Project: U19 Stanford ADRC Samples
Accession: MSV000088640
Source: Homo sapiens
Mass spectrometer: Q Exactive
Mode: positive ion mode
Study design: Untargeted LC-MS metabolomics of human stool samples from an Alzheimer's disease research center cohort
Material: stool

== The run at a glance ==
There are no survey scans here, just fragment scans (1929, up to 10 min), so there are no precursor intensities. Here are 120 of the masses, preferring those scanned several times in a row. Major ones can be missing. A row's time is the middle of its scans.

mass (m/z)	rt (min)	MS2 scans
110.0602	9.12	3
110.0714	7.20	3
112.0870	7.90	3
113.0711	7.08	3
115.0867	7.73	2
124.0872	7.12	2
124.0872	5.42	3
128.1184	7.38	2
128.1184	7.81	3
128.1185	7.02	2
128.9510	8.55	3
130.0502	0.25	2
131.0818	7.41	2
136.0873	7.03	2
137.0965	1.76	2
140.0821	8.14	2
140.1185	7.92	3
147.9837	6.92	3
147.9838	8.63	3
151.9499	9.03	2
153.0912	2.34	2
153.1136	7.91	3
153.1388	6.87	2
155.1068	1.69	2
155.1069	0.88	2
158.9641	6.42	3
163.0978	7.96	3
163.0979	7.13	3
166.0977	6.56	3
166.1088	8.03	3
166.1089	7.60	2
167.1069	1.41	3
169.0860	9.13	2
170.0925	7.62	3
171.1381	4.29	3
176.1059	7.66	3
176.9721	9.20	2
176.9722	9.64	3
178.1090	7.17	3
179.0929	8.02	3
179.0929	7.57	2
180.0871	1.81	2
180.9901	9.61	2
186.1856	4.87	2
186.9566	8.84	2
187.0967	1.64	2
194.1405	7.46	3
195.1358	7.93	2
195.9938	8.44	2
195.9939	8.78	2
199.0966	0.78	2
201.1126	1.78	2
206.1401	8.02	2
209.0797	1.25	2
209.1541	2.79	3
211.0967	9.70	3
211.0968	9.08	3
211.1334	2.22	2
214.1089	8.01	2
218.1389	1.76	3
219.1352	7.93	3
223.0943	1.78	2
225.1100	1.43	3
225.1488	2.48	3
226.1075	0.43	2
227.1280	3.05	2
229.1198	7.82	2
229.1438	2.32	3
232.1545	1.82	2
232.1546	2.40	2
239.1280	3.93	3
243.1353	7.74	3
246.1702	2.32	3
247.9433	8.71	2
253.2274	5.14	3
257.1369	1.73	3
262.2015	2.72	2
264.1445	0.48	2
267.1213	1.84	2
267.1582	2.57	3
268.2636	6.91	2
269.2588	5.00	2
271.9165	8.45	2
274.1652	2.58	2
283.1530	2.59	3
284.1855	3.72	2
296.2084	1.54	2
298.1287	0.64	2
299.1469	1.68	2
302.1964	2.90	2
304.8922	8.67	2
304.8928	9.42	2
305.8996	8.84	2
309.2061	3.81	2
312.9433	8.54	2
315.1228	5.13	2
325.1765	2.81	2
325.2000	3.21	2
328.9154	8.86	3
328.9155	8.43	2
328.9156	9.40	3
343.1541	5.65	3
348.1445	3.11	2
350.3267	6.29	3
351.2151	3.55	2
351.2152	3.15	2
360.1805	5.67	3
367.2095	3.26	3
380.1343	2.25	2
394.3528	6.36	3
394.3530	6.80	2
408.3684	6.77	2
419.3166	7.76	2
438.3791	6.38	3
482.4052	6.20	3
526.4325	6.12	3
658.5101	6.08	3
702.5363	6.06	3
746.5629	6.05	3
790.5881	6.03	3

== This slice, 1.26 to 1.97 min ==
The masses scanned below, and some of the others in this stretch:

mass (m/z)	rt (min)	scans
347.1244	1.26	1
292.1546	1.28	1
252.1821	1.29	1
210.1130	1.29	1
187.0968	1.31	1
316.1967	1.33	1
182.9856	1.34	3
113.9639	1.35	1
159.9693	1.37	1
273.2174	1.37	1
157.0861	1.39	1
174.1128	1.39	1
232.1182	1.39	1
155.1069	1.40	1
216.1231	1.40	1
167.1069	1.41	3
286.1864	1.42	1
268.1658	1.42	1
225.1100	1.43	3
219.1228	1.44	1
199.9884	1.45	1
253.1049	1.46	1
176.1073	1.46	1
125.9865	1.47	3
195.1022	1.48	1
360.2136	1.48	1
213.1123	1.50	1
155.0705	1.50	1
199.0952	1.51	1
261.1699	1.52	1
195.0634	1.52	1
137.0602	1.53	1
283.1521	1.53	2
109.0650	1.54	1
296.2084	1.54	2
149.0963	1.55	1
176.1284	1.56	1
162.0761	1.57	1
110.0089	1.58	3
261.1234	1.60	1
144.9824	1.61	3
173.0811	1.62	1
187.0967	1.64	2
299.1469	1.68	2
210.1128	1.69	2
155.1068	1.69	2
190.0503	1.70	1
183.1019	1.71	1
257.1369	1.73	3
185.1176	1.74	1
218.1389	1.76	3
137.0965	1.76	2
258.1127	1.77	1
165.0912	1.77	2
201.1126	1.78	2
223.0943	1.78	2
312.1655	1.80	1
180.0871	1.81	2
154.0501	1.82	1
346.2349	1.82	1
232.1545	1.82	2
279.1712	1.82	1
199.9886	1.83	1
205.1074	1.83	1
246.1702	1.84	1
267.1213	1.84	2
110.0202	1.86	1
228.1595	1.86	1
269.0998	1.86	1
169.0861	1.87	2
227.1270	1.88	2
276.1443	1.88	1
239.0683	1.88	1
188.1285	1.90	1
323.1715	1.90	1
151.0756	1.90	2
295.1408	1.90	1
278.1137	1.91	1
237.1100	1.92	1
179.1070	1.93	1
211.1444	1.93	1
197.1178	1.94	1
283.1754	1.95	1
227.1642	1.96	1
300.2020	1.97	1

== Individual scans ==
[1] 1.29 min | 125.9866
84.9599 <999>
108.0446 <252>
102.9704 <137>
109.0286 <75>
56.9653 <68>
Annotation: Probably not a sample metabolite as such: calcium adduct ion, CaC3H4NO2+.

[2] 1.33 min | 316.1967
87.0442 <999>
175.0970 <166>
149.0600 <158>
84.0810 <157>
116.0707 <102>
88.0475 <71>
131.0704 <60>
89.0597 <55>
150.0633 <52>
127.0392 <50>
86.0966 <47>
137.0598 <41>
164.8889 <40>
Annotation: Tentative composition C12H30NO8+. Another ion of the same compound would help confirm this.
Assigned peaks: 84.0810: C5H10N+; 86.0966: C5H12N+; 87.0442: C4H7O2+; 89.0597: C4H9O2+; 116.0707: C5H10NO2+; 127.0392: C6H7O3+; 131.0704: C6H11O3+; 137.0598: C8H9O2+; 149.0600: C9H9O2+

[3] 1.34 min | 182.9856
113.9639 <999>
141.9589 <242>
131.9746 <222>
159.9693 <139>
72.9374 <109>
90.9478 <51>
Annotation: Likely inorganic or metal-containing ion.

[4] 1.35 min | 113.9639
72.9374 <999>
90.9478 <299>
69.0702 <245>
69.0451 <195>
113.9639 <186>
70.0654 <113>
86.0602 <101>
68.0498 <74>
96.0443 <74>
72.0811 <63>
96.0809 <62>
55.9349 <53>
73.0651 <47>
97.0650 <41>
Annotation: Probably not a sample metabolite as such: iron adduct ion, FeC2H4NO+.

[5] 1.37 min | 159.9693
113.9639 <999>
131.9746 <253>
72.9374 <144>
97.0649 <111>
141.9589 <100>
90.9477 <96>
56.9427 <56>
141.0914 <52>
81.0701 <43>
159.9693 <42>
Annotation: Likely inorganic or metal-containing ion.

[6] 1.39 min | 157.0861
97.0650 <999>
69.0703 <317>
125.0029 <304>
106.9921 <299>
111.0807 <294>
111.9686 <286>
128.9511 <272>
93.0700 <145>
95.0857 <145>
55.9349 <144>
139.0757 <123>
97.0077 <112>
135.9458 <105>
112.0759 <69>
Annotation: Ion C8H13O3+, likely [M+H]+ of C8H12O3; structure open.
Assigned peaks: 69.0703: C5H9+ (C3H4O3 lost); 93.0700: C7H9+ (CH2O2 + H2O lost); 95.0857: C7H11+ (CH2O3 lost); 97.0650: C6H9O+ (C2H4O2 lost); 111.0807: C7H11O+ (CH2O2 lost); 139.0757: C8H11O2+ (H2O lost)

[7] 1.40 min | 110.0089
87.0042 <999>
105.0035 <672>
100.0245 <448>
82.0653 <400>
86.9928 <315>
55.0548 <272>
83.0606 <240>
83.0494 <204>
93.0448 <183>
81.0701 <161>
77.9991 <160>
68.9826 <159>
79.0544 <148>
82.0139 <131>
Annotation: Probably not a sample metabolite as such: magnesium adduct ion, MgC3H4NO2+.

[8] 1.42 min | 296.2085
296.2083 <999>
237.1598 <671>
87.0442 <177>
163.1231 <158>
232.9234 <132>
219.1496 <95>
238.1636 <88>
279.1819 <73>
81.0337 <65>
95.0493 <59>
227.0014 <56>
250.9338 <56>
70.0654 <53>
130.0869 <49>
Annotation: Neutral losses: NH3 to 279.1819. Ranked ion formulas (unconfirmed): C14H26N5O2+ 0.74. The first would be C14H25N5O2 as [M+H]+. If C14H26N5O2+: peaks explained: 279.1819 C14H23N4O2+, 237.1598 C13H21N2O2+, 219.1496 C13H19N2O+, 163.1231 C10H15N2+, 130.0869 C6H12NO2+, 95.0493 C6H7O+, 87.0442 C4H7O2+, 81.0337 C5H5O+, 70.0654 C4H8N+.

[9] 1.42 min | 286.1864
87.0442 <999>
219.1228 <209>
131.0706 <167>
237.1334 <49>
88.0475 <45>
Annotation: Ion C11H28NO7+, likely [M+NH4]+ of C11H24O7; structure open.
Ranked candidates for C11H24O7 [M+NH4]+: COC(O)COCCOCCOCCOCCO, p=0.15; something else, p=0.85
Assigned peaks: 87.0442: C4H7O2+; 131.0706: C6H11O3+; 219.1228: C10H19O5+; 237.1334: C10H21O6+

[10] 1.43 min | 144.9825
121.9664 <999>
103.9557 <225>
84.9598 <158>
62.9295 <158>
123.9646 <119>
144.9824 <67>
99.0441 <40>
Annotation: Likely inorganic or metal-containing ion.

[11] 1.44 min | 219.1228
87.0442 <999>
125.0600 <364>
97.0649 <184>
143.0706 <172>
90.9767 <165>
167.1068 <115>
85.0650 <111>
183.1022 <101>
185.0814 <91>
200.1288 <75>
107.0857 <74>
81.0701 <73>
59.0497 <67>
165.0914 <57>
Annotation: Ion C10H19O5+, likely [M+H]+ of C10H18O5; structure open.
Assigned peaks: 59.0497: C3H7O+; 81.0701: C6H9+; 85.0650: C5H9O+; 87.0442: C4H7O2+; 97.0649: C6H9O+; 107.0857: C8H11+; 125.0600: C7H9O2+; 143.0706: C7H11O3+ (C3H8O2 lost); 165.0914: C10H13O2+ (3 H2O lost); 183.1022: C10H15O3+ (2 H2O lost); 185.0814: C9H13O4+

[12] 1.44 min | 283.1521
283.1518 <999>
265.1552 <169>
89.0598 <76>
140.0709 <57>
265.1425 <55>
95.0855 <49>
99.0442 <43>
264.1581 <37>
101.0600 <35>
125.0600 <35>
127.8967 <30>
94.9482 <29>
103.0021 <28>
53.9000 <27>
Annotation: Neutral losses: H2O to 265.1425. Fragments with one fitting formula: 103.0021 C3H3O4+, 101.0600 C5H9O2+, 99.0442 C5H7O2+, 95.0855 C7H11+, 89.0598 C4H9O2+. Possible markers: 89.0598 (polyethylene glycol unit).

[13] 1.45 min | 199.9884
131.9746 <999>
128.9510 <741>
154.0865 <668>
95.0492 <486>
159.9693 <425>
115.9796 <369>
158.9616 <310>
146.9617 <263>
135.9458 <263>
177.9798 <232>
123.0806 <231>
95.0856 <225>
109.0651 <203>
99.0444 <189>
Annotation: Likely inorganic or metal-containing ion. This scan alone may not settle the call.

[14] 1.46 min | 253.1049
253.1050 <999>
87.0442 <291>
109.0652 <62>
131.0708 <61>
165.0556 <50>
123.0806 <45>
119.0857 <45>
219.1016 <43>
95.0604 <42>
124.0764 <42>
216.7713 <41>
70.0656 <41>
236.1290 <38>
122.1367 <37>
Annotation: Fragments with one fitting formula: 131.0708 C6H11O3+, 124.0764 C7H10NO+, 123.0806 C8H11O+, 109.0652 C7H9O+, 95.0604 C5H7N2+, 87.0442 C4H7O2+, 70.0656 C4H8N+. Ranked ion formulas (unconfirmed): C9H13N6O3+ 0.20.

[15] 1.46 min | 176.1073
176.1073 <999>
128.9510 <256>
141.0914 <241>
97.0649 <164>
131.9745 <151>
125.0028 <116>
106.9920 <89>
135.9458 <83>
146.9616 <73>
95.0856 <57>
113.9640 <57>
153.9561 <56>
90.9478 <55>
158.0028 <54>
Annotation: Tentative composition C11H14NO+. Another ion of the same compound would help confirm this.

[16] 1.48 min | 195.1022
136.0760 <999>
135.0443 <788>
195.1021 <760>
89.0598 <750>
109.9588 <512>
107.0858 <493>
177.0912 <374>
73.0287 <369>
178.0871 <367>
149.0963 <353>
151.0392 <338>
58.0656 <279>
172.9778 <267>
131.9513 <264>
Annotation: Neutral losses: H2O to 177.0912, CH2O2 to 149.0963. Fragments with one fitting formula: 149.0963 C10H13O+, 136.0760 C8H10NO+, 107.0858 C8H11+, 89.0598 C4H9O2+, 73.0287 C3H5O2+, 58.0656 C3H8N+. Possible markers: 136.0760 (tyrosine immonium), 89.0598 (polyethylene glycol unit).

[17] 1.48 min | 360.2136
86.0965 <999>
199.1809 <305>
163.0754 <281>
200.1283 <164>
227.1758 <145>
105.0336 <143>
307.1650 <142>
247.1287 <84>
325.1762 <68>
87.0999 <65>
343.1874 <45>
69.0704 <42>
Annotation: Ion C16H30N3O6+, likely [M+H]+ of C16H29N3O6; structure open.
Ranked candidates for C16H29N3O6 [M+H]+: Leu-Leu-Asp, CC(C)CC(N)C(=O)NC(CC(C)C)C(=O)NC(CC(=O)O)C(=O)O, p=0.16; something else, p=0.84
Assigned peaks: 69.0704: C5H9+; 86.0965: C5H12N+; 105.0336: C7H5O+; 163.0754: C10H11O2+; 199.1809: C11H23N2O+; 200.1283: C10H18NO3+; 227.1758: C12H23N2O2+; 247.1287: C10H19N2O5+; 307.1650: C16H23N2O4+ (2 H2O + NH3 lost); 325.1762: C16H25N2O5+ (H2O + NH3 lost); 343.1874: C16H27N2O6+ (NH3 lost)

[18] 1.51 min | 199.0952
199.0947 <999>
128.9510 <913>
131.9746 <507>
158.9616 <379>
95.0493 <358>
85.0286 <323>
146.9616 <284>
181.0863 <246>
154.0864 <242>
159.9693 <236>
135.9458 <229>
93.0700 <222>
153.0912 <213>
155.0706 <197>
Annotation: Fragments with one fitting formula: 155.0706 C8H11O3+, 154.0864 C8H12NO2+, 95.0493 C6H7O+, 93.0700 C7H9+, 85.0286 C4H5O2+.

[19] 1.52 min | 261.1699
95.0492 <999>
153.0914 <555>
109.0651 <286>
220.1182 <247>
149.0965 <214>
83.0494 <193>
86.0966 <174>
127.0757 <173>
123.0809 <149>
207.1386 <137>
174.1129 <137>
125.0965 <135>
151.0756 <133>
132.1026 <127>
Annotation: Neutral losses: 3 H2O to 207.1386. Fragments with one fitting formula: 127.0757 C7H11O2+, 125.0965 C8H13O+, 86.0966 C5H12N+, 83.0494 C5H7O+. Possible markers: 86.0966 (leucine or isoleucine immonium).

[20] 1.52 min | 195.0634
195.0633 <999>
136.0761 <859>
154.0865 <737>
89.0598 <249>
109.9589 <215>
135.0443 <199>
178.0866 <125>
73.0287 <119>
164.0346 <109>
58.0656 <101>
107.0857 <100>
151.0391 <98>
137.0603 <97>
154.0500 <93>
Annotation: Tentative composition C8H12NaO4+. Another ion of the same compound would help confirm this. Much of the strong signal is not assigned to this ion.

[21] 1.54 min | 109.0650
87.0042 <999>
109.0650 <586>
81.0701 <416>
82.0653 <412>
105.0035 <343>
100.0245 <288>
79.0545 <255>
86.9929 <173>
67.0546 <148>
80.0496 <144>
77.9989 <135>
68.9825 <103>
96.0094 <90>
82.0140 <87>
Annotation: Ion formula C7H9O+; adduct and structure open. This scan alone may not settle the call. Much of the strong signal is not assigned to this ion.

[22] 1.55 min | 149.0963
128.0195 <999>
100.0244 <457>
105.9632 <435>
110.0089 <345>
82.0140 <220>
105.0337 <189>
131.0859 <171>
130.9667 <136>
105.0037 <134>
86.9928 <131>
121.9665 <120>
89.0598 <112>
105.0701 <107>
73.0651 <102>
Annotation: Tentative composition C10H13O+. Much of the strong signal is not assigned to this ion.

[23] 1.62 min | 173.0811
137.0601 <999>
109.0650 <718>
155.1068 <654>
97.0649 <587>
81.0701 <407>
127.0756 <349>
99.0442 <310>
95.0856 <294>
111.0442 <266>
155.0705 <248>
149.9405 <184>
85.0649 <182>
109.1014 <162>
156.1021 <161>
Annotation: Ion C8H13O4+, likely [M+H]+ of C8H12O4; structure open.
Assigned peaks: 81.0701: C6H9+ (C2H4O4 lost); 85.0649: C5H9O+ (C3H4O3 lost); 95.0856: C7H11+ (CH2O4 lost); 97.0649: C6H9O+ (C2H4O3 lost); 99.0442: C5H7O2+ (C3H6O2 lost); 109.0650: C7H9O+ (CH2O2 + H2O lost); 111.0442: C6H7O2+ (C2H6O2 lost); 127.0756: C7H11O2+ (CH2O2 lost); 137.0601: C8H9O2+ (2 H2O lost); 155.0705: C8H11O3+ (H2O lost)

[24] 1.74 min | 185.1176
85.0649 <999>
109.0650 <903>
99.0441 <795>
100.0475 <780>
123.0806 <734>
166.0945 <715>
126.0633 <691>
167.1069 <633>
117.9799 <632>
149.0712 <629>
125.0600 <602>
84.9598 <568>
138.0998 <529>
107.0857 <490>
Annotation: Ion C10H17O3+, likely [M+H]+ of C10H16O3; structure open. Much of the strong signal is not assigned to this ion.

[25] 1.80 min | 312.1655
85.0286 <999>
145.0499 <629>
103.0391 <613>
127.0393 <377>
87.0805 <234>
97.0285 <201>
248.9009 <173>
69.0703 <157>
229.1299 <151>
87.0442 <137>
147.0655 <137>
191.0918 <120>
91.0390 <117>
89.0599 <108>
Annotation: Ion C12H26NO8+, likely [M+NH4]+ of C12H22O8; structure open.
Assigned peaks: 69.0703: C5H9+; 85.0286: C4H5O2+; 87.0442: C4H7O2+; 87.0805: C5H11O+; 89.0599: C4H9O2+; 91.0390: C3H7O3+; 97.0285: C5H5O2+; 103.0391: C4H7O3+; 127.0393: C6H7O3+; 145.0499: C6H9O4+; 147.0655: C6H11O4+; 191.0918: C8H15O5+

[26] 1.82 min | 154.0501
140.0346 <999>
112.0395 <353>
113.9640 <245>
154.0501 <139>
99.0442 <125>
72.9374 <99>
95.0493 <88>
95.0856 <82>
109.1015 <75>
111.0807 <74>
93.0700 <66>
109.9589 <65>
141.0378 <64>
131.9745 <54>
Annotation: Ion C7H8NO3+, likely [M+H]+ of C7H7NO3; structure open.
Assigned peaks: 95.0493: C6H7O+ (CHNO2 lost); 99.0442: C5H7O2+ (C2HNO lost); 112.0395: C5H6NO2+ (C2H2O lost); 140.0346: C6H6NO3+ (CH2 lost); 154.0501: C7H8NO3+ (precursor)

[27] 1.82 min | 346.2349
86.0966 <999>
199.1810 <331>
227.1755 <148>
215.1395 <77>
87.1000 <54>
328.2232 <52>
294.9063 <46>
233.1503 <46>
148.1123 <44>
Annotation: Ion C16H32N3O5+, likely [M+H]+ of C16H31N3O5; structure open. Class: Polypeptides.
Assigned peaks: 86.0966: C5H12N+; 148.1123: C10H14N+; 199.1810: C11H23N2O+; 215.1395: C10H19N2O3+; 227.1755: C12H23N2O2+; 233.1503: C10H21N2O4+; 328.2232: C16H30N3O4+ (H2O lost)

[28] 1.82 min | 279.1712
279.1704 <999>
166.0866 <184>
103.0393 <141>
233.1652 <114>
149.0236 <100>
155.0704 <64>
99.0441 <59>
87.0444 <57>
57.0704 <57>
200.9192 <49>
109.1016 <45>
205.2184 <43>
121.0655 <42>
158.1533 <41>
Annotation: Tentative composition C15H23N2O3+.
Assigned peaks: 57.0704: C4H9+; 87.0444: C4H7O2+; 99.0441: C5H7O2+; 103.0393: C4H7O3+; 109.1016: C8H13+; 121.0655: C8H9O+; 149.0236: C8H5O3+; 155.0704: C8H11O3+; 158.1533: C9H20NO+; 166.0866: C9H12NO2+; 233.1652: C14H21N2O+ (CH2O2 lost); 279.1704: C15H23N2O3+ (precursor)

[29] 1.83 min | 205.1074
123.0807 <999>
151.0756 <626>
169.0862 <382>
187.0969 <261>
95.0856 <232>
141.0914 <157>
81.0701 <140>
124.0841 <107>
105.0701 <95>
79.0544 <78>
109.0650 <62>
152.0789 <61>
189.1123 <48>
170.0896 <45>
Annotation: Ion C9H17O5+, likely [M+H]+ of C9H16O5; structure open.
Assigned peaks: 79.0544: C6H7+; 81.0701: C6H9+; 95.0856: C7H11+; 105.0701: C8H9+; 109.0650: C7H9O+; 123.0807: C8H11O+; 141.0914: C8H13O2+ (CH2O2 + H2O lost); 151.0756: C9H11O2+ (3 H2O lost); 169.0862: C9H13O3+ (2 H2O lost); 187.0969: C9H15O4+ (H2O lost)

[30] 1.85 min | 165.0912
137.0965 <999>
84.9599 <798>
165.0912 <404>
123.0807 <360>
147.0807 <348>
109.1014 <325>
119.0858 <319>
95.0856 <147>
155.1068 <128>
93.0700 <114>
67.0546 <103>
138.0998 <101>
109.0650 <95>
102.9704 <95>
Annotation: Ion formula C10H13O2+; adduct and structure open. Possibly formed in the source.
Assigned peaks: 67.0546: C5H7+ (C5H6O2 lost); 93.0700: C7H9+ (C3H4O2 lost); 95.0856: C7H11+ (C3H2O2 lost); 109.0650: C7H9O+ (C3H4O lost); 109.1014: C8H13+ (C2O2 lost); 119.0858: C9H11+ (CH2O2 lost); 123.0807: C8H11O+ (C2H2O lost); 137.0965: C9H13O+ (CO lost); 147.0807: C10H11O+ (H2O lost); 165.0912: C10H13O2+ (precursor)

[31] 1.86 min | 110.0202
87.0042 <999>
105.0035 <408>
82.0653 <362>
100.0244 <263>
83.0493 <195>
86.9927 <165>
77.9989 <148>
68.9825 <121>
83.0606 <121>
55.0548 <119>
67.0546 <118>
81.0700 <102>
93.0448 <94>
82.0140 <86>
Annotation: Likely inorganic or metal-containing ion.

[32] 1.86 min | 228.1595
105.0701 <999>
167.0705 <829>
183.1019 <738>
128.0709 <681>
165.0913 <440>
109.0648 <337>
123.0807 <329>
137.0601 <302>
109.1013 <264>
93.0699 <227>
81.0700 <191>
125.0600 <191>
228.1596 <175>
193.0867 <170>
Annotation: Ion formula C12H22NO3+; adduct and structure open.
Assigned peaks: 81.0700: C6H9+; 93.0699: C7H9+; 105.0701: C8H9+; 109.0648: C7H9O+; 109.1013: C8H13+; 123.0807: C8H11O+; 125.0600: C7H9O2+; 165.0913: C10H13O2+; 183.1019: C10H15O3+ (C2H7N lost); 228.1596: C12H22NO3+ (precursor)

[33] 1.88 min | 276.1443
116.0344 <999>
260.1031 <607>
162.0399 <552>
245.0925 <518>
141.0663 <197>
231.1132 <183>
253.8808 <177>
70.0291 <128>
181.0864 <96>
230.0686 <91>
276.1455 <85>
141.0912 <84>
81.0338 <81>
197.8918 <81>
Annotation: Tentative composition C12H22NO6+. This scan alone may not settle the call.

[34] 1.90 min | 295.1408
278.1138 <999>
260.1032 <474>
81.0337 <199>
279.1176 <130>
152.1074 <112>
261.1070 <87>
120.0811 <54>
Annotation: Ion C13H19N4O4+, likely [M+NH4]+ of C13H15N3O4; structure open.
Assigned peaks: 81.0337: C5H5O+; 120.0811: C8H10N+; 152.1074: C9H14NO+; 260.1032: C13H14N3O3+ (H2O + NH3 lost); 278.1138: C13H16N3O4+ (NH3 lost)

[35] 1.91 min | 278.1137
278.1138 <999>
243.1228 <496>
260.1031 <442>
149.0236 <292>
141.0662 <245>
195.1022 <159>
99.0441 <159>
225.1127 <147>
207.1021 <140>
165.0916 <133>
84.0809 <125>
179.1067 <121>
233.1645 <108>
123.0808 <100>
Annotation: Elutes with scan 34, and together they fit one molecule, C13H15N3O4, as [M+NH4]+ there and [M+H]+ here. The ion is then C13H16N3O4+.
Assigned peaks: 84.0809: C5H10N+; 99.0441: C5H7O2+; 123.0808: C8H11O+; 141.0662: C6H9N2O2+; 149.0236: C8H5O3+; 165.0916: C10H13O2+; 179.1067: C11H15O2+ (C2HN3O2 lost); 195.1022: C11H15O3+ (C2HN3O lost); 207.1021: C12H15O3+ (CHN3O lost); 260.1031: C13H14N3O3+ (H2O lost); 278.1138: C13H16N3O4+ (precursor)

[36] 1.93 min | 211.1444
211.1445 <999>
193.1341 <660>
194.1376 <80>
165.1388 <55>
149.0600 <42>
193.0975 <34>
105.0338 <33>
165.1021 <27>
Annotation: Ion formula C11H19N2O2+; adduct and structure open.
Assigned peaks: 105.0338: C7H5O+; 165.1021: C9H13N2O+ (C2H6O lost); 165.1388: C10H17N2+ (CH2O2 lost); 193.1341: C11H17N2O+ (H2O lost); 211.1445: C11H19N2O2+ (precursor)

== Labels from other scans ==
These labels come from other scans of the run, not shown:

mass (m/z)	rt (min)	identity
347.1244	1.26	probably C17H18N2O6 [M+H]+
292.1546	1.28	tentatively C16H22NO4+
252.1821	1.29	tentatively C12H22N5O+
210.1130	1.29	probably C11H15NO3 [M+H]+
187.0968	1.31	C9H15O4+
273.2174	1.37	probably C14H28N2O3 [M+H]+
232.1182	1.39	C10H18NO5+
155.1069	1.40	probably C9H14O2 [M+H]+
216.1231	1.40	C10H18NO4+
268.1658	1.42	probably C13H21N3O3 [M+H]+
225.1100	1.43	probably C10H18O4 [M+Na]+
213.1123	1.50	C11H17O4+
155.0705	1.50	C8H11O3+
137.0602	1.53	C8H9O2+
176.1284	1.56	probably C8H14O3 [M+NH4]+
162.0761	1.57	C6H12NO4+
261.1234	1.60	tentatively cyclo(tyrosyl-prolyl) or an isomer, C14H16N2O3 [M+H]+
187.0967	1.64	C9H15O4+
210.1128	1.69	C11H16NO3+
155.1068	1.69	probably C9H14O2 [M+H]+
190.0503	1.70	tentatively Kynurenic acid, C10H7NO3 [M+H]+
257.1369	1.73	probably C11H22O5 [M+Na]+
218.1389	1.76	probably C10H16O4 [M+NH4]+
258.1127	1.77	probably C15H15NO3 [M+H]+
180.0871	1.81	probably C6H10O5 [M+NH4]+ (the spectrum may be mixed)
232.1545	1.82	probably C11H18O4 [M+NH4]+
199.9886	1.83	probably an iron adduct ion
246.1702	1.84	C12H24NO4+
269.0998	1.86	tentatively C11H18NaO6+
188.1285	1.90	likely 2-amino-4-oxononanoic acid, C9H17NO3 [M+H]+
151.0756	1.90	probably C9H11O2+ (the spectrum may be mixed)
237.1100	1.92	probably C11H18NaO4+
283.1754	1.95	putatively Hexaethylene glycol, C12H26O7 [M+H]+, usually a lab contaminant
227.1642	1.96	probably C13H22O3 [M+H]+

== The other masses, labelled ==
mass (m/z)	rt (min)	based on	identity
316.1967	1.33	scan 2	tentatively C12H30NO8+
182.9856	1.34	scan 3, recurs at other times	probably an inorganic or metal-containing ion (perhaps background, or a peak's tail)
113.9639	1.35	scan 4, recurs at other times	probably an iron adduct ion (perhaps background, or a peak's tail)
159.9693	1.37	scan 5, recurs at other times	probably an inorganic or metal-containing ion (perhaps background, or a peak's tail)
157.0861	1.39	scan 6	probably C8H12O3 [M+H]+
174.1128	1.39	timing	probably [M+NH4]+ of the molecule that gives 157.0861 (C8H12O3)
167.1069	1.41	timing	probably [M+H-2H2O]+ of the molecule that gives 225.1100 (C10H18O4)
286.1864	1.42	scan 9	probably C11H24O7 [M+NH4]+
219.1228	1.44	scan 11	probably C10H18O5 [M+H]+
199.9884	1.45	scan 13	probably an inorganic or metal-containing ion
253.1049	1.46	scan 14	unknown
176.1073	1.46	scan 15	tentatively C11H14NO+
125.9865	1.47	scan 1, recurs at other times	probably a calcium adduct ion (perhaps background, or a peak's tail)
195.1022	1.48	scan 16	unknown
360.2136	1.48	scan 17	probably C16H29N3O6 [M+H]+
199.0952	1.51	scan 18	unknown
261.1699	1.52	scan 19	unknown
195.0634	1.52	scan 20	tentatively C8H12NaO4+ (the spectrum may be mixed)
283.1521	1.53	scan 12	unknown
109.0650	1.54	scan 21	probably C7H9O+ (the spectrum may be mixed)
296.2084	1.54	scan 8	unknown
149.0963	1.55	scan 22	tentatively C10H13O+ (the spectrum may be mixed)
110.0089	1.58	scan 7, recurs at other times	probably a magnesium adduct ion (perhaps background, or a peak's tail)
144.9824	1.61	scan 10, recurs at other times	probably an inorganic or metal-containing ion (perhaps background, or a peak's tail)
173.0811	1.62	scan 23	probably C8H12O4 [M+H]+
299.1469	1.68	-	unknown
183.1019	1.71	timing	probably [M+H-H2O]+ of the molecule that gives 218.1389 (C10H16O4)
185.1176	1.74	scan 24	probably C10H16O3 [M+H]+ (the spectrum may be mixed)
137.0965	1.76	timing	probably [M+H-H2O]+ of the molecule that gives 155.1068 (C9H14O2)
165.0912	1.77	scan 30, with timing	probably [M+H-2H2O]+ of the molecule that gives 218.1389 (C10H16O4)
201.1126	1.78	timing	probably [M+H]+ of the molecule that gives 218.1389 (C10H16O4)
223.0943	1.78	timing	probably [M+Na]+ of the molecule that gives 218.1389 (C10H16O4)
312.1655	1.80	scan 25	probably C12H22O8 [M+NH4]+
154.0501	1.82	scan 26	probably C7H7NO3 [M+H]+
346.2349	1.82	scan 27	probably C16H31N3O5 [M+H]+
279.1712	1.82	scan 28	tentatively C15H23N2O3+
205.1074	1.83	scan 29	probably C9H16O5 [M+H]+
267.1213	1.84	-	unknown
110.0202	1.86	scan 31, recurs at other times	probably an inorganic or metal-containing ion (perhaps background, or a peak's tail)
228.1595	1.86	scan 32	C12H22NO3+
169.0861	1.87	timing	probably [M+H-2H2O]+ of the molecule that gives 205.1074 (C9H16O5)
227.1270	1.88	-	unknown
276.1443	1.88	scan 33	tentatively C12H22NO6+
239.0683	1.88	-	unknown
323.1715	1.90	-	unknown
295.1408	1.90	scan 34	probably C13H15N3O4 [M+NH4]+
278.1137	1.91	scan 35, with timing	probably [M+H]+ of the molecule that gives 295.1408 (C13H15N3O4)
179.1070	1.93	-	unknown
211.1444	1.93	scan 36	C11H19N2O2+
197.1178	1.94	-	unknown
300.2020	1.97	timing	probably [M+NH4]+ of the molecule that gives 283.1754 (putatively Hexaethylene glycol), usually a lab contaminant

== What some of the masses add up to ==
- At 1.39 min, 2 masses probably come from one molecule, C8H12O3: 157.0861 [M+H]+ and 174.1128 [M+NH4]+.
- At 1.43 min, 2 masses probably come from one molecule, C10H18O4: 225.1100 [M+Na]+ and 167.1069 [M+H-2H2O]+.
- At 1.69 min, 2 masses probably come from one molecule, C9H14O2: 155.1068 [M+H]+ and 137.0965 [M+H-H2O]+.
- At 1.76 min, 5 masses probably come from one molecule, C10H16O4: 218.1389 [M+NH4]+, 201.1126 [M+H]+, 223.0943 [M+Na]+, 183.1019 [M+H-H2O]+ and 165.0912 [M+H-2H2O]+.
- At 1.83 min, 2 masses probably come from one molecule, C9H16O5: 205.1074 [M+H]+ and 169.0861 [M+H-2H2O]+.
- At 1.90 min, 2 masses probably come from one molecule, C13H15N3O4: 295.1408 [M+NH4]+ and 278.1137 [M+H]+.
- At 1.95 min, 2 masses probably come from one molecule, putatively Hexaethylene glycol (C12H26O7), usually a lab contaminant: 283.1754 [M+H]+ and 300.2020 [M+NH4]+.